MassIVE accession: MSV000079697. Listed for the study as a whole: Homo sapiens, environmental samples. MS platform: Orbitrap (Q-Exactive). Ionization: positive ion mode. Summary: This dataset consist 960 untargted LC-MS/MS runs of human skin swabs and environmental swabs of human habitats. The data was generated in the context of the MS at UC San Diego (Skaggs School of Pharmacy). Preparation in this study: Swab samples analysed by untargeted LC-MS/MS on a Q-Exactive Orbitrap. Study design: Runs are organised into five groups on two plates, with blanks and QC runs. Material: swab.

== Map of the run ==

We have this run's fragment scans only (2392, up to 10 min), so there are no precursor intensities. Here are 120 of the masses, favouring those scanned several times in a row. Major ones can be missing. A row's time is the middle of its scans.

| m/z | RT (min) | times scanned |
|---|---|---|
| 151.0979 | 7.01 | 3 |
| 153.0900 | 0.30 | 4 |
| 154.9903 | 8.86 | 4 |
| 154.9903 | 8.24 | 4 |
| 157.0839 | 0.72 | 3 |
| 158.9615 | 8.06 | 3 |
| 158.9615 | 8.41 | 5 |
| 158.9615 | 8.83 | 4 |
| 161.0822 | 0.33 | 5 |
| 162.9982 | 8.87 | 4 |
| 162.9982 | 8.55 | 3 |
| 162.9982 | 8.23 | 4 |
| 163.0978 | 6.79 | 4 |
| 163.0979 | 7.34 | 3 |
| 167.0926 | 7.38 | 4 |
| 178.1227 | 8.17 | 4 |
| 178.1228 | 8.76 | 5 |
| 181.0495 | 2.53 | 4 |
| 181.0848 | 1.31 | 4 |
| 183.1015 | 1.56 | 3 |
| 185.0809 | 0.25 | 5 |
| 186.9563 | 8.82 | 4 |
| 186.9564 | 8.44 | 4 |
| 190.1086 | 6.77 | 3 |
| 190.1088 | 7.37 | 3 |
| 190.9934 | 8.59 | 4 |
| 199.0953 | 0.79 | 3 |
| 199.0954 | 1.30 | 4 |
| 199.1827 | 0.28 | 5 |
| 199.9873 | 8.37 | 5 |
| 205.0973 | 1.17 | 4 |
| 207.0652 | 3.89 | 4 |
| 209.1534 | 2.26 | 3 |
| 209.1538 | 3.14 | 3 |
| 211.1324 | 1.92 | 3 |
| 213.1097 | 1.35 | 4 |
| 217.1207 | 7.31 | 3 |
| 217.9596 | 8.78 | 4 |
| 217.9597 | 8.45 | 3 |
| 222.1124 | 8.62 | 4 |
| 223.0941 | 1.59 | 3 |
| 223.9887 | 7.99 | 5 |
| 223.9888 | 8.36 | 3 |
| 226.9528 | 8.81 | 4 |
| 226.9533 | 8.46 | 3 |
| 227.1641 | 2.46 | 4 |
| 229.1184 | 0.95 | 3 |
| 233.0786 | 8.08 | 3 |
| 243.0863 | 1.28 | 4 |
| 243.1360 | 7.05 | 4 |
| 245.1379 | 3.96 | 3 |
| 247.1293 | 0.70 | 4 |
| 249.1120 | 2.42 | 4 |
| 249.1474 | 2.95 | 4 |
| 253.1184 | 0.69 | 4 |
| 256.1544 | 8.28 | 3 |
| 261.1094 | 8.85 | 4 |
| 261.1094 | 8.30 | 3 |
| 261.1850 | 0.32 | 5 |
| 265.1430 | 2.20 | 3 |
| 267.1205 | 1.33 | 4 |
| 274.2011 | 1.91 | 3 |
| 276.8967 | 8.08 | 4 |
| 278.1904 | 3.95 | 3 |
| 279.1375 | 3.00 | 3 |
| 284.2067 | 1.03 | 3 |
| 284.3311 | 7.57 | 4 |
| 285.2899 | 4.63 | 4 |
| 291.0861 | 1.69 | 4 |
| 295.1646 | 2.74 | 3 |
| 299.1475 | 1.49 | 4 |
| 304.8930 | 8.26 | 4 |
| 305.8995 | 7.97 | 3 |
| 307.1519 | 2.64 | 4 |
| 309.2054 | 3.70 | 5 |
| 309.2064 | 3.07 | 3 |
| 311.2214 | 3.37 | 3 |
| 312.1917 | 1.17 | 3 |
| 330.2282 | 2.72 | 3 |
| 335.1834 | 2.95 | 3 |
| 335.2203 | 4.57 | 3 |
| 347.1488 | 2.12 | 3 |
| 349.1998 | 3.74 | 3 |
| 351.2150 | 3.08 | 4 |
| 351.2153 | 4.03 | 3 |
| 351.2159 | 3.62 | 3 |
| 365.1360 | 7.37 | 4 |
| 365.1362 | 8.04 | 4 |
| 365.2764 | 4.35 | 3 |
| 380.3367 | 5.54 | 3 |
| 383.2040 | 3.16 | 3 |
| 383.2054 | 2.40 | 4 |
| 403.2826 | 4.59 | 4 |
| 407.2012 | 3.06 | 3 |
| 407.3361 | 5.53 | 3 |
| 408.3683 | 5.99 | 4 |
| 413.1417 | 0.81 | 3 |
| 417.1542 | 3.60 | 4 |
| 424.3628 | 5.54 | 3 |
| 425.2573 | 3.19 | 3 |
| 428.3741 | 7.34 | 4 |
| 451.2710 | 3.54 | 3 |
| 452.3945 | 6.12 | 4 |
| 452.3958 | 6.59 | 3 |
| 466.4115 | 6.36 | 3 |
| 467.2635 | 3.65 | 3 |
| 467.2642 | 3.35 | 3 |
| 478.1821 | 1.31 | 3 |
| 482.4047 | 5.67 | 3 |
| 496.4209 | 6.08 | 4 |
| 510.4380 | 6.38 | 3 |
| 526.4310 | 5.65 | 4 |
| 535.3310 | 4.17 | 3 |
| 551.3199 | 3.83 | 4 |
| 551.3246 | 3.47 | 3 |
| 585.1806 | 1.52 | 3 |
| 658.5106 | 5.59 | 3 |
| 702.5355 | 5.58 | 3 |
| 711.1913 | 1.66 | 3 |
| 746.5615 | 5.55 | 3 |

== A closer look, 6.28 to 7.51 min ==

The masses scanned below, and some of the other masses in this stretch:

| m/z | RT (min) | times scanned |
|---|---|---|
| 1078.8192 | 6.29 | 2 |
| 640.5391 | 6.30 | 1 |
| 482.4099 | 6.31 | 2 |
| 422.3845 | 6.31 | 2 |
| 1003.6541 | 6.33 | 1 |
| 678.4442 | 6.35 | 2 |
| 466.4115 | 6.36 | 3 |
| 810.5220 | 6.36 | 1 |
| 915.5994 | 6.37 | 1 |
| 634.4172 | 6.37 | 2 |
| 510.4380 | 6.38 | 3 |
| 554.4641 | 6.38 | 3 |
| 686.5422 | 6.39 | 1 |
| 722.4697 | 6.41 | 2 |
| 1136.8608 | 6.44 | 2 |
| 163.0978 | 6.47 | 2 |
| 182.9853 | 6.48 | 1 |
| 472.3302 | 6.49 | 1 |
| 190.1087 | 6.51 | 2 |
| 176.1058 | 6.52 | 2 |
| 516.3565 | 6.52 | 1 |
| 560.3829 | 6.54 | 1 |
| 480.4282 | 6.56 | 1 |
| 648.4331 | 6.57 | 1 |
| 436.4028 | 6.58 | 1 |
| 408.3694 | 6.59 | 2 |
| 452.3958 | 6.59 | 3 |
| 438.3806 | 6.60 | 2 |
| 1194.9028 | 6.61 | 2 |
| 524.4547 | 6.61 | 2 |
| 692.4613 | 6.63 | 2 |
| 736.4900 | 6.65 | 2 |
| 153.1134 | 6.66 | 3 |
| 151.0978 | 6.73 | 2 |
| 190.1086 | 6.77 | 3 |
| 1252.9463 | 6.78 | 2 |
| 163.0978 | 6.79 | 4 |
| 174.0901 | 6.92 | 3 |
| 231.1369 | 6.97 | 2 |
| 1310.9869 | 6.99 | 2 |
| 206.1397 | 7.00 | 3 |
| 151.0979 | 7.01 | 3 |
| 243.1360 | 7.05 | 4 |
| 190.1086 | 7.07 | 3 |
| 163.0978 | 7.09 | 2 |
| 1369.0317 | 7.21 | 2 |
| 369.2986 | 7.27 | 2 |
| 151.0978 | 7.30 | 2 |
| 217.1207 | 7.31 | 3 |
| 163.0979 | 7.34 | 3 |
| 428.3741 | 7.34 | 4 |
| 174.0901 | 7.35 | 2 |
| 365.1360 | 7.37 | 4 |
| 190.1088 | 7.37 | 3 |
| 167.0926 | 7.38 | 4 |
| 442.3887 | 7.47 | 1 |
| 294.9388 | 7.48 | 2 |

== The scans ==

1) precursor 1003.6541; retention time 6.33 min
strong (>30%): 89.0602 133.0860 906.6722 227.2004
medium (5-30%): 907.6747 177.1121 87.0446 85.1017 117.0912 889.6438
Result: By mass alone: 133.0860 C6H13O3+, 117.0912 C6H13O2+, 89.0602 C4H9O2+, 87.0446 C4H7O2+, 85.1017 C6H13+. Formula: undetermined. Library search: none.

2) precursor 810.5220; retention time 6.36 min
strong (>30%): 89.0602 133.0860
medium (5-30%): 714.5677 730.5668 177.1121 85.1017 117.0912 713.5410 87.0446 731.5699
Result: Neutral losses: SO3 to 730.5668. By mass alone: 133.0860 C6H13O3+, 117.0912 C6H13O2+, 89.0602 C4H9O2+, 87.0446 C4H7O2+, 85.1017 C6H13+. Formula: undetermined. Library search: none.

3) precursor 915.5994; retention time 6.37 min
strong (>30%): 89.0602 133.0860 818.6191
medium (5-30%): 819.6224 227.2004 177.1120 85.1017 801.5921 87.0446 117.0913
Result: By mass alone: 133.0860 C6H13O3+, 117.0913 C6H13O2+, 89.0602 C4H9O2+, 87.0446 C4H7O2+, 85.1017 C6H13+. Formula: undetermined. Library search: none.

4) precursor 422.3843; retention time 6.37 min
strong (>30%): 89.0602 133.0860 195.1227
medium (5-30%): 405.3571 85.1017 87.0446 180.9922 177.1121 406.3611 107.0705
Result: Tentatively 2-[2-[2-(2-pentadecoxyethoxy)ethoxy]ethoxy]ethanol, CCCCCCCCCCCCCCCOCCOCCOCCOCCO or a related isomer (C23H48O5, [M+NH4]+). (p = 0.52). Likely class: Organooxygen compounds.
Peaks:
- 405.3571 C23H49O5+
- 195.1227 C8H19O5+
- 107.0705 C4H11O3+
- 87.0446 C4H7O2+
- 85.1017 C6H13+

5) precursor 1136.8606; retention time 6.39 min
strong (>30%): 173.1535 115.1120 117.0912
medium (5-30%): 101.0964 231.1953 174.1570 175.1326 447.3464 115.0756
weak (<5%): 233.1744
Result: By mass alone: 117.0912 C6H13O2+, 115.1120 C7H15O+, 115.0756 C6H11O2+, 101.0964 C6H13O+. Formula: undetermined. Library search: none.

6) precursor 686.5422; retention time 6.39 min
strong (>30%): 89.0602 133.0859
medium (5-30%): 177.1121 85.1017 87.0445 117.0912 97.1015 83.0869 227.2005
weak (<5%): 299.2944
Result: Tentatively CCCCCCCCCCCCCCCOCCOCCOCCOCCOCCOCCOCCOCCOCCOCCO or a related isomer (C35H72O11, [M+NH4]+). (p = 0.52). Likely class: Organooxygen compounds.
Peaks:
- 299.2944 C19H39O2+
- 227.2005 C14H27O2+
- 177.1121 C8H17O4+
- 133.0859 C6H13O3+
- 117.0912 C6H13O2+
- 97.1015 C7H13+
- 89.0602 C4H9O2+
- 87.0445 C4H7O2+
- 85.1017 C6H13+
Structure candidates for C35H72O11 [M+NH4]+, most likely first:
- CCCCCCCCCCCCCCCOCCOCCOCCOCCOCCOCCOCCOCCOCCOCCO: 40%
- other: 60%

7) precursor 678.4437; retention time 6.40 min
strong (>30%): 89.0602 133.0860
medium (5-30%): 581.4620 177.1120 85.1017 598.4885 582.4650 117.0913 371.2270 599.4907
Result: C31H68NO12S+; most likely C31H64O12S as [M+NH4]+. No structure assigned. (p = 0.78).
Peaks:
- 581.4620 C31H65O9+
- 177.1120 C8H17O4+
- 133.0860 C6H13O3+
- 117.0913 C6H13O2+
- 89.0602 C4H9O2+
- 85.1017 C6H13+
Structure candidates for C31H64O12S [M+NH4]+, most likely first:
- CCCCCCCCCCCCCCCOCCOCCOCCOCCOCCOCCOCCOCCOS(=O)(=O)O (in silico): 17%
- other: 83%

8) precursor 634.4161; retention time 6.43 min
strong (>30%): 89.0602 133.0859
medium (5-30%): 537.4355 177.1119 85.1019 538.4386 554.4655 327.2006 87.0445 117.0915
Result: C29H64NO11S+; most likely C29H60O11S as [M+NH4]+. No structure assigned. (p = 0.87).
Peaks:
- 537.4355 C29H61O8+
- 177.1119 C8H17O4+
- 133.0859 C6H13O3+
- 117.0915 C6H13O2+
- 89.0602 C4H9O2+
- 87.0445 C4H7O2+
- 85.1019 C6H13+
Structure candidates for C29H60O11S [M+NH4]+, most likely first:
- CCCCCCCCCCCCCCCOCCOCCOCCOCCOCCOCCOCCOS(=O)(=O)O (in silico): 15%
- other: 85%

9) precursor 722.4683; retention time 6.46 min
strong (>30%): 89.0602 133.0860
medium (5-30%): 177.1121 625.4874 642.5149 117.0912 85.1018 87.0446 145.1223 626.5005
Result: By mass alone: 145.1223 C8H17O2+, 133.0860 C6H13O3+, 117.0912 C6H13O2+, 89.0602 C4H9O2+, 87.0446 C4H7O2+, 85.1018 C6H13+. Formula: undetermined. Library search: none.

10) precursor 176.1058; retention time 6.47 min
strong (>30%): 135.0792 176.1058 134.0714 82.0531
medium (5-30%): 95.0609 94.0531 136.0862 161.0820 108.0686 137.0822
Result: By mass alone: 137.0822 C6H9N4+, 136.0862 C7H10N3+, 134.0714 C7H8N3+. Formula: undetermined. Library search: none.

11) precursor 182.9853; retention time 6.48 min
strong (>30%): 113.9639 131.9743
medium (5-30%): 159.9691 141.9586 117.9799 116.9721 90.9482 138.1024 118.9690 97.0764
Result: Likely inorganic or metal-containing ion. (p = 0.80)

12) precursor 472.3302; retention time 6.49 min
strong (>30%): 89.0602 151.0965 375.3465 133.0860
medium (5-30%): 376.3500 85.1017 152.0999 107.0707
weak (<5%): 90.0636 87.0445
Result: Tentatively 2-[2-(2-hexadecoxyethoxy)ethoxy]ethyl hydrogen sulfate, CCCCCCCCCCCCCCCCOCCOCCOCCOS(=O)(=O)O or a related isomer (C22H46O7S, [M+NH4]+). (p = 0.65). Likely class: Organic sulfuric acids and derivatives.
Peaks:
- 375.3465 C22H47O4+
- 151.0965 C6H15O4+
- 133.0860 C6H13O3+
- 107.0707 C4H11O3+
- 89.0602 C4H9O2+
- 85.1017 C6H13+

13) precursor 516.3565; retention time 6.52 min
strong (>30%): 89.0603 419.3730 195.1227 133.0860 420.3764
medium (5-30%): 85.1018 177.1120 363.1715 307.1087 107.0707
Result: Tentatively CCCCCCCCCCCCCCCCOCCOCCOCCOCCOS(=O)(=O)O or a related isomer (C24H50O8S, [M+NH4]+). (p = 0.61). Likely class: Organic sulfuric acids and derivatives.
Peaks:
- 419.3730 C24H51O5+
- 195.1227 C8H19O5+
- 177.1120 C8H17O4+
- 133.0860 C6H13O3+
- 107.0707 C4H11O3+
- 89.0603 C4H9O2+
- 85.1018 C6H13+

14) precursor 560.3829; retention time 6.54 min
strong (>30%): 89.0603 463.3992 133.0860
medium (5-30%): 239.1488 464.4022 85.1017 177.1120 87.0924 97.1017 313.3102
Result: Tentatively CCCCCCCCCCCCCCCCOCCOCCOCCOCCOCCOS(=O)(=O)O or a related isomer (C26H54O9S, [M+NH4]+). (p = 0.55). Likely class: Organic sulfuric acids and derivatives.
Peaks:
- 463.3992 C26H55O6+
- 313.3102 C20H41O2+
- 239.1488 C10H23O6+
- 177.1120 C8H17O4+
- 133.0860 C6H13O3+
- 97.1017 C7H13+
- 89.0603 C4H9O2+
- 85.1017 C6H13+

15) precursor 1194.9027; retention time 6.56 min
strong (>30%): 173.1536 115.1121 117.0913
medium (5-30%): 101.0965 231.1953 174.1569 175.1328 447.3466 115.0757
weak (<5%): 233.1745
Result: By mass alone: 117.0913 C6H13O2+, 115.1121 C7H15O+, 115.0757 C6H11O2+, 101.0965 C6H13O+. Formula: undetermined. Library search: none.

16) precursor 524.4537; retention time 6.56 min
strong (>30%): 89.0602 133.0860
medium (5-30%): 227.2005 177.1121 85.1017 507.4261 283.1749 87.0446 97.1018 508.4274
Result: Tentatively CCCCCCCCCCCCCCCCOCCOCCOCCOCCOCCOCCO or a related isomer (C28H58O7, [M+NH4]+). (p = 0.57). Likely class: Organooxygen compounds.
Peaks:
- 507.4261 C28H59O7+
- 283.1749 C12H27O7+
- 227.2005 C14H27O2+
- 97.1018 C7H13+
- 87.0446 C4H7O2+
- 85.1017 C6H13+

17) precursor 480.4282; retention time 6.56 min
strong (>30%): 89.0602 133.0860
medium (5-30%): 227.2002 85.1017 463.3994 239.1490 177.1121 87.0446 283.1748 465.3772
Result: Best ion formula, uncertain: C26H58NO6+. This scan alone may not settle the call. (p = 0.71).
Peaks:
- 463.3994 C26H55O6+
- 239.1490 C10H23O6+
- 227.2002 C14H27O2+
- 87.0446 C4H7O2+
- 85.1017 C6H13+

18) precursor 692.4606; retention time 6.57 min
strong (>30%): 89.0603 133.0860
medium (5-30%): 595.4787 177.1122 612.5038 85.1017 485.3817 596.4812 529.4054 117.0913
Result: Best ion formula, uncertain: C35H66NO12+. This spectrum alone may not be enough to confirm it. (p = 0.61).
Peaks:
- 485.3817 C28H53O6+
- 177.1122 C8H17O4+
- 133.0860 C6H13O3+
- 117.0913 C6H13O2+
- 89.0603 C4H9O2+
- 85.1017 C6H13+
Structure candidates for C35H62O12 [M+NH4]+, most likely first:
- CCCCCCCCc1ccc(OCCOCCOCCOCCOCCOCCOCCOCCOCCOCCC(=O)O)cc1: 10%
- CCCCCCCCc1ccc(OCCOCCOCCOCCOCCOCCOCCOCCOCCOCC(=O)OC)cc1: 3%
- other: 87%

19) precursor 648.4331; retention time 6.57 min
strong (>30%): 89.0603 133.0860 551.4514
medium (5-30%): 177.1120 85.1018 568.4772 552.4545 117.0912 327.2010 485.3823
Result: Tentatively CCCCCCCCCCCCCCCCOCCOCCOCCOCCOCCOCCOCCOS(=O)(=O)O or a related isomer (C30H62O11S, [M+NH4]+). (p = 0.51).
Peaks:
- 551.4514 C30H63O8+
- 485.3823 C28H53O6+
- 327.2010 C14H31O8+
- 177.1120 C8H17O4+
- 133.0860 C6H13O3+
- 117.0912 C6H13O2+
- 89.0603 C4H9O2+
- 85.1018 C6H13+

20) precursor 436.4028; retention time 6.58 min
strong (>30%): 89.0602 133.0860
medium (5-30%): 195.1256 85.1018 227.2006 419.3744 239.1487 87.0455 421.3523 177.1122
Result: By mass alone: 133.0860 C6H13O3+, 89.0602 C4H9O2+, 85.1018 C6H13+. Formula: undetermined. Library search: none.

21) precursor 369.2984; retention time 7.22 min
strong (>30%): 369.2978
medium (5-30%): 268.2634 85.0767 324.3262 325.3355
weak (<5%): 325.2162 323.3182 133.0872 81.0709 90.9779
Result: By mass alone: 85.0767 C4H9N2+. Formula: undetermined. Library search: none.

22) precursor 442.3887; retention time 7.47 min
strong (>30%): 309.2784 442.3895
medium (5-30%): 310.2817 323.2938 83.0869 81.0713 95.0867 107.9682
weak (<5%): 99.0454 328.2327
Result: Candidate ion formulas, none certain: C26H52NO4+ 0.50. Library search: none.

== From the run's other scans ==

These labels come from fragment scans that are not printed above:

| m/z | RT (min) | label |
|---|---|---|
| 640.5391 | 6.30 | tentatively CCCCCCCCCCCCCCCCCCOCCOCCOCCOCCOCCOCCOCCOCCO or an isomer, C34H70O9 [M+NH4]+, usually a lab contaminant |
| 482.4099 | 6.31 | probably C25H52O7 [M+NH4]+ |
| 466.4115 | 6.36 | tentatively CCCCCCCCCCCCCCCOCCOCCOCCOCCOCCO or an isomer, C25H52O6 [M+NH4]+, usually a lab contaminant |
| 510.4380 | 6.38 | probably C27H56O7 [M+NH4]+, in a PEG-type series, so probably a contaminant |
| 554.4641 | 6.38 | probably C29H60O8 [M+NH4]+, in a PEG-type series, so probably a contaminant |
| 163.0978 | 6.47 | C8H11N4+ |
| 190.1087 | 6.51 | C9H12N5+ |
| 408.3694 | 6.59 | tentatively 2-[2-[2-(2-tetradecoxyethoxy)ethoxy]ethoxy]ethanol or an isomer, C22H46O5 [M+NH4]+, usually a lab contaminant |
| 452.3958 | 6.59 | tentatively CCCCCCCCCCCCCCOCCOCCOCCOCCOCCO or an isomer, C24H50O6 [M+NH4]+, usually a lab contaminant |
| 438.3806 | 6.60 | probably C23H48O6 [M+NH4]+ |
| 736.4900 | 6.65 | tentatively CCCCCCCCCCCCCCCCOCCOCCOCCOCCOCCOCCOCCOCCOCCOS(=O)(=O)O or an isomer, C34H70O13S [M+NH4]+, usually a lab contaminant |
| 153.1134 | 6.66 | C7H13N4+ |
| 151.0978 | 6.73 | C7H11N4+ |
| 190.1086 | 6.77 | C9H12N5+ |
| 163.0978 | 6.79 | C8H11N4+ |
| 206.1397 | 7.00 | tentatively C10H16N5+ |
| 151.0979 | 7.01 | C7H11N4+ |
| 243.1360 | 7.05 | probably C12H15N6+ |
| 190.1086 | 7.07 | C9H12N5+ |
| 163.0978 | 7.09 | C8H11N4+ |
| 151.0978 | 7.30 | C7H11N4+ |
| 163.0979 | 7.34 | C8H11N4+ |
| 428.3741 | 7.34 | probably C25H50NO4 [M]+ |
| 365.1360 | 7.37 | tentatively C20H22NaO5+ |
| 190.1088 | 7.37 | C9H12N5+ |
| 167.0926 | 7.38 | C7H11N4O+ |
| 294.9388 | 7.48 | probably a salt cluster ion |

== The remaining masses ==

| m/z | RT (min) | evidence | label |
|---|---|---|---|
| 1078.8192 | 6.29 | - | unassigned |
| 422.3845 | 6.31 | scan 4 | tentatively 2-[2-[2-(2-pentadecoxyethoxy)ethoxy]ethoxy]ethanol or an isomer, C23H48O5 [M+NH4]+, usually a lab contaminant |
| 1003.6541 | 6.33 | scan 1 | unassigned |
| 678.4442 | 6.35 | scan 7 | probably C31H64O12S [M+NH4]+, in a PEG-type series, so probably a contaminant |
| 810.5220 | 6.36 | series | probably a PEG-type polymer or detergent, in a series with steps of C2H4O |
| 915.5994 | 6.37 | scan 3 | unassigned |
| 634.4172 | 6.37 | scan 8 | probably C29H60O11S [M+NH4]+, in a PEG-type series, so probably a contaminant |
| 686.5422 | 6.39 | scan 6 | tentatively CCCCCCCCCCCCCCCOCCOCCOCCOCCOCCOCCOCCOCCOCCOCCO or an isomer, C35H72O11 [M+NH4]+, usually a lab contaminant |
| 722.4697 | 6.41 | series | probably a PEG-type polymer or detergent, in a series with steps of C2H4O |
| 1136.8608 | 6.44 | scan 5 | unassigned |
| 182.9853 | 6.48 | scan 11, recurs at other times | probably an inorganic or metal-containing ion (perhaps background, or a peak's tail) |
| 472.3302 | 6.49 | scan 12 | tentatively 2-[2-(2-hexadecoxyethoxy)ethoxy]ethyl hydrogen sulfate or an isomer, C22H46O7S [M+NH4]+, usually a lab contaminant |
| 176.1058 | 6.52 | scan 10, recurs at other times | unassigned (perhaps background, or a peak's tail) |
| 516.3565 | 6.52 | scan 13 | tentatively CCCCCCCCCCCCCCCCOCCOCCOCCOCCOS(=O)(=O)O or an isomer, C24H50O8S [M+NH4]+, usually a lab contaminant |
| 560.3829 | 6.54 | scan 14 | tentatively CCCCCCCCCCCCCCCCOCCOCCOCCOCCOCCOS(=O)(=O)O or an isomer, C26H54O9S [M+NH4]+, usually a lab contaminant |
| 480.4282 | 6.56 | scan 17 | tentatively C26H58NO6+, in a PEG-type series, so probably a contaminant |
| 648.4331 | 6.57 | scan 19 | tentatively CCCCCCCCCCCCCCCCOCCOCCOCCOCCOCCOCCOCCOS(=O)(=O)O or an isomer, C30H62O11S [M+NH4]+, usually a lab contaminant |
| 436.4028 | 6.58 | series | probably a PEG-type polymer or detergent, in a series with steps of C2H4O |
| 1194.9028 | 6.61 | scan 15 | unassigned |
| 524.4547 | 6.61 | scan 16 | tentatively CCCCCCCCCCCCCCCCOCCOCCOCCOCCOCCOCCO or an isomer, C28H58O7 [M+NH4]+, usually a lab contaminant |
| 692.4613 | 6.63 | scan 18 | tentatively C35H66NO12+ |
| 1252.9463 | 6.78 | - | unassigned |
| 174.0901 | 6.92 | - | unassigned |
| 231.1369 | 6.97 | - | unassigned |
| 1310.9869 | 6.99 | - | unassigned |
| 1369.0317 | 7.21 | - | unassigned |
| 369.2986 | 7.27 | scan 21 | unassigned |
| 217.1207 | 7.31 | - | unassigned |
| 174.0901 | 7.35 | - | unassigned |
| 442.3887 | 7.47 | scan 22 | unassigned |